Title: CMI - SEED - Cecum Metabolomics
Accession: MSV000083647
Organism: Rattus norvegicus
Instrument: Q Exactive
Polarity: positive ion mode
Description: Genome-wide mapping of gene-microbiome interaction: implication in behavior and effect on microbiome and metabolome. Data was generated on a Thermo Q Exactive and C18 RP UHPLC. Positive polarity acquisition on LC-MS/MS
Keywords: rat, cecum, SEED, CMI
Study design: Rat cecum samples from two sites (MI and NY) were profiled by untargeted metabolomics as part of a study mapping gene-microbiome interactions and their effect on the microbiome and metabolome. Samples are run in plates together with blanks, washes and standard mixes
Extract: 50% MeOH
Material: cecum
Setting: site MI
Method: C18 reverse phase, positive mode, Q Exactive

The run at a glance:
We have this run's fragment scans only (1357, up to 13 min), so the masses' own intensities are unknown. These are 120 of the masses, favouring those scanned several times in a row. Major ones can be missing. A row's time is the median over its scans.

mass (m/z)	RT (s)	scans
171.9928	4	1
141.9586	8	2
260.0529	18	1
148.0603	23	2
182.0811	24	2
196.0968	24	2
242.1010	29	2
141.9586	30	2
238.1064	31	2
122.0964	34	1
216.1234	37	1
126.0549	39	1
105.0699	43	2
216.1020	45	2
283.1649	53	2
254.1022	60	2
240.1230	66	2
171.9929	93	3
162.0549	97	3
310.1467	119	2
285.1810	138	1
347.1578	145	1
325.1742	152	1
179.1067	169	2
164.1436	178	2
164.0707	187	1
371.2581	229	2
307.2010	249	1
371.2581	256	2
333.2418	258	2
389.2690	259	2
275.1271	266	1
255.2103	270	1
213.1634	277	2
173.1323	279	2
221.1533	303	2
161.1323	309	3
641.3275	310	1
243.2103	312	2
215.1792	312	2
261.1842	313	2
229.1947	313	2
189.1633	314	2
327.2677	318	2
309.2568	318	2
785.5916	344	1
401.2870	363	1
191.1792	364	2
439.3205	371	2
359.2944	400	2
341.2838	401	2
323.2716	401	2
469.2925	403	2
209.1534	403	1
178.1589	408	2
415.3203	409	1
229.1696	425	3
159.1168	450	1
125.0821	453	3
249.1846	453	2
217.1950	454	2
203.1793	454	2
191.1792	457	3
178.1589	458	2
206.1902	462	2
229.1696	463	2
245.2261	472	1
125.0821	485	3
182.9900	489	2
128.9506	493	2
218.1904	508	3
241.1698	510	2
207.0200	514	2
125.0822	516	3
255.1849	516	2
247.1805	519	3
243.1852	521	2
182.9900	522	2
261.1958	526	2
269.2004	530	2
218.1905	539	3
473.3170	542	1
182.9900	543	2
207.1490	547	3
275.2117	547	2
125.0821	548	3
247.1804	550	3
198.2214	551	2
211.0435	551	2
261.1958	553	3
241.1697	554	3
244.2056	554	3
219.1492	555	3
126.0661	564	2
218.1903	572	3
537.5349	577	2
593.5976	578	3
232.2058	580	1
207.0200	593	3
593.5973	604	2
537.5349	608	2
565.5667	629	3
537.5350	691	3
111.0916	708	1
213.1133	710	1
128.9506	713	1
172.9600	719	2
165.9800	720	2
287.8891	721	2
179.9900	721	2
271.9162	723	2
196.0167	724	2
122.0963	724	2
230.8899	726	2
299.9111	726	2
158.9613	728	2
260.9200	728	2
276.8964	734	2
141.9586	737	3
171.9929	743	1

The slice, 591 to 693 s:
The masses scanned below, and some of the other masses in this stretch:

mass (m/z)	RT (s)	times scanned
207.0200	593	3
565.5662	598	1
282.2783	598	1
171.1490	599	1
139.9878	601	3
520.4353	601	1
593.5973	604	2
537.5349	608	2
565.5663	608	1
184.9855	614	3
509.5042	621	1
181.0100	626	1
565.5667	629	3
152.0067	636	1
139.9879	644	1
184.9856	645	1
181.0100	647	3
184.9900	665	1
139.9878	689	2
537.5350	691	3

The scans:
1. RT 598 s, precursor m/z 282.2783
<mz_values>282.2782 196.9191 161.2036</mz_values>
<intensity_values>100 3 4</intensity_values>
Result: Best ion formula, uncertain: C18H36NO+. A better scan would help confirm this.

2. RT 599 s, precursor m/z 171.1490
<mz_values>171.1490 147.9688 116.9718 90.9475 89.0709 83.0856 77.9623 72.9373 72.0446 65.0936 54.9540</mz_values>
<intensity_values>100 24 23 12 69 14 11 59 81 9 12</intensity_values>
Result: Tentatively 3-Cyclohexyl-1,1-dimethylurea, CN(C)C(=O)NC1CCCCC1 (C9H18N2O, [M+H]+). Confidence 0.57.
Ranked candidates for C9H18N2O [M+H]+:
3-Cyclohexyl-1,1-dimethylurea, CN(C)C(=O)NC1CCCCC1 (57%)
none of these (43%)
Peaks:
171.1490: C9H19N2O+ precursor
89.0709: C3H9N2O+
83.0856: C6H11+
72.0446: C3H6NO+

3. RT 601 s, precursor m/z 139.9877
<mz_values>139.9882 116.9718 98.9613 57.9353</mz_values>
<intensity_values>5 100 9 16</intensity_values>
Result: Likely inorganic or metal-containing ion. Confidence 0.80.

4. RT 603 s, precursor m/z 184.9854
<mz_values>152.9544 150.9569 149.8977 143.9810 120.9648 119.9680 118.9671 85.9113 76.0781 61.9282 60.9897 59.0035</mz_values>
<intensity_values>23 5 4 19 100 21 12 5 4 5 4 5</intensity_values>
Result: Likely inorganic or metal-containing ion. Confidence 0.80.

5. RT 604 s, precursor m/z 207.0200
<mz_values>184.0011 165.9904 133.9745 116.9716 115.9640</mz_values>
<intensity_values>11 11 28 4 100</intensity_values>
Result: Likely inorganic or metal-containing ion. A better scan would help confirm this. Confidence 0.78.

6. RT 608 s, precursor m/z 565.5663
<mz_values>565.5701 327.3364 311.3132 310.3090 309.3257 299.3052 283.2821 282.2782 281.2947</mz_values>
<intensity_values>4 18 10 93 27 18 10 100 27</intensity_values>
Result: [M+H]+ of C36H72N2O2; probably N-[2-(hexadecanoylamino)ethyl]octadecanamide, CCCCCCCCCCCCCCCCCC(=O)NCCNC(=O)CCCCCCCCCCCCCCC or a near isomer. Confidence 0.73.
Peaks:
565.5701: C36H73N2O2+ precursor
327.3364: C20H43N2O+
310.3090: C20H40NO+
309.3257: C20H41N2+
299.3052: C18H39N2O+
282.2782: C18H36NO+
281.2947: C18H37N2+

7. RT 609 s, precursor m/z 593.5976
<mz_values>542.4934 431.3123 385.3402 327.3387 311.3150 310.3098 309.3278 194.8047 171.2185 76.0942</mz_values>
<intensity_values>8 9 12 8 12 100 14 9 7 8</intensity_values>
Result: [M+H]+ of C38H76N2O2; a weak lead is CCCCCCCCCCCCCCCCCC(=O)NCCNC(=O)CCCCCCCCCCCCCCCCC or something close to it. A better scan would help confirm this. Confidence 0.61.
Peaks:
310.3098: C20H40NO+

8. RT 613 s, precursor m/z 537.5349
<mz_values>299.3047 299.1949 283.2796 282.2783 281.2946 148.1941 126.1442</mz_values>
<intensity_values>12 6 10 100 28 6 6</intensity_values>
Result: [M+H]+ of C34H68N2O2; a weak lead is N-[2-(hexadecanoylamino)ethyl]hexadecanamide, CCCCCCCCCCCCCCCC(=O)NCCNC(=O)CCCCCCCCCCCCCCC or something close to it. Confidence 0.67.
Peaks:
299.3047: C18H39N2O+
282.2783: C18H36NO+
281.2946: C18H37N2+

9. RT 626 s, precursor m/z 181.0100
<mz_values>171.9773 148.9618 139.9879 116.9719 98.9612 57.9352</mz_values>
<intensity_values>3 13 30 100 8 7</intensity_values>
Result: Likely inorganic or metal-containing ion. Confidence 0.80.

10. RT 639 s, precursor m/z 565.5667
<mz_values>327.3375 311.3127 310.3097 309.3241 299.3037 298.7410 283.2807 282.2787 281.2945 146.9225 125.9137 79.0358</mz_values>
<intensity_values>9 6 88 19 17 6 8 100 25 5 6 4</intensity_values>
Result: [M+H]+ of C36H72N2O2; probably N-[2-(hexadecanoylamino)ethyl]octadecanamide, CCCCCCCCCCCCCCCCCC(=O)NCCNC(=O)CCCCCCCCCCCCCCC or a near isomer. Confidence 0.73. Likely class: Fatty Acyls.
Peaks:
327.3375: C20H43N2O+
310.3097: C20H40NO+
282.2787: C18H36NO+
281.2945: C18H37N2+

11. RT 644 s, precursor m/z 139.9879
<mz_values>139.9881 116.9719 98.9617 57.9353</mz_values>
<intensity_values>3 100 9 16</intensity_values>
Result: Likely inorganic or metal-containing ion. Confidence 0.80.

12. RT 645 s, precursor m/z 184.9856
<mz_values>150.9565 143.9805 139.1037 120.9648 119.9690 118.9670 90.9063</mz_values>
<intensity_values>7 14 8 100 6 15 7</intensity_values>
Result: Likely inorganic or metal-containing ion. Confidence 0.80.

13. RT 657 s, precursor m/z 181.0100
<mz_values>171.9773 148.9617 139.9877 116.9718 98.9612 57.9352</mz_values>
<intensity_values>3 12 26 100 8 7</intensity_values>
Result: Likely inorganic or metal-containing ion. Confidence 0.80.

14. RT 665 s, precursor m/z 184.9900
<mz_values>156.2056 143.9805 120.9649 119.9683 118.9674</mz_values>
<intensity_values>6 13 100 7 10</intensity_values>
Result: Likely inorganic or metal-containing ion. Confidence 0.80.

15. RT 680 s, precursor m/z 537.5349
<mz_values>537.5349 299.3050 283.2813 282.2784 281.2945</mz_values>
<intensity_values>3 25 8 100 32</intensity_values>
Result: [M+H]+ of C34H68N2O2; a weak lead is N-[2-(hexadecanoylamino)ethyl]hexadecanamide, CCCCCCCCCCCCCCCC(=O)NCCNC(=O)CCCCCCCCCCCCCCC or something close to it. Confidence 0.68.
Peaks:
537.5349: C34H69N2O2+ precursor
299.3050: C18H39N2O+
282.2784: C18H36NO+
281.2945: C18H37N2+

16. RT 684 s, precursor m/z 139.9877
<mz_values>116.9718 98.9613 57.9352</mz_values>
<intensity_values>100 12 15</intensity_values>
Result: Likely inorganic or metal-containing ion. Confidence 0.80.

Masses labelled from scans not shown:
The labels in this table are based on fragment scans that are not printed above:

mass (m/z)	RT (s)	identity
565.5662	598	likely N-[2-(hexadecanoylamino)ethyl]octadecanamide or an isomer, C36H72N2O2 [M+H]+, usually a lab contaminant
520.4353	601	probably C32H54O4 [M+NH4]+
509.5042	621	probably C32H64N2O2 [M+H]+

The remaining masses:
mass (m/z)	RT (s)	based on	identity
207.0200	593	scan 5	probably an inorganic or metal-containing ion
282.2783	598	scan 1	tentatively C18H36NO+
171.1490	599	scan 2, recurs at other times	tentatively 3-Cyclohexyl-1,1-dimethylurea, C9H18N2O [M+H]+ (perhaps background, or a peak's tail)
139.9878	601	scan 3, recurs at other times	probably an inorganic or metal-containing ion (perhaps background, or a peak's tail)
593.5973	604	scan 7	tentatively CCCCCCCCCCCCCCCCCC(=O)NCCNC(=O)CCCCCCCCCCCCCCCCC or an isomer, C38H76N2O2 [M+H]+, usually a lab contaminant
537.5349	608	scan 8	tentatively N-[2-(hexadecanoylamino)ethyl]hexadecanamide or an isomer, C34H68N2O2 [M+H]+, usually a lab contaminant
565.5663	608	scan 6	likely N-[2-(hexadecanoylamino)ethyl]octadecanamide or an isomer, C36H72N2O2 [M+H]+, usually a lab contaminant
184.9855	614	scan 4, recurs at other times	probably an inorganic or metal-containing ion (perhaps background, or a peak's tail)
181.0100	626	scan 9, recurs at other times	probably an inorganic or metal-containing ion (perhaps background, or a peak's tail)
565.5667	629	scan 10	likely N-[2-(hexadecanoylamino)ethyl]octadecanamide or an isomer, C36H72N2O2 [M+H]+, usually a lab contaminant
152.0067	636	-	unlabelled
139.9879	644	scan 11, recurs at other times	probably an inorganic or metal-containing ion (perhaps background, or a peak's tail)
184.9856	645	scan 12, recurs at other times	probably an inorganic or metal-containing ion (perhaps background, or a peak's tail)
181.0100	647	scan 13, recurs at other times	probably an inorganic or metal-containing ion (perhaps background, or a peak's tail)
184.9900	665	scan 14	probably an inorganic or metal-containing ion
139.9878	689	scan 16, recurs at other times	probably an inorganic or metal-containing ion (perhaps background, or a peak's tail)
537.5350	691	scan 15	tentatively N-[2-(hexadecanoylamino)ethyl]hexadecanamide or an isomer, C34H68N2O2 [M+H]+, usually a lab contaminant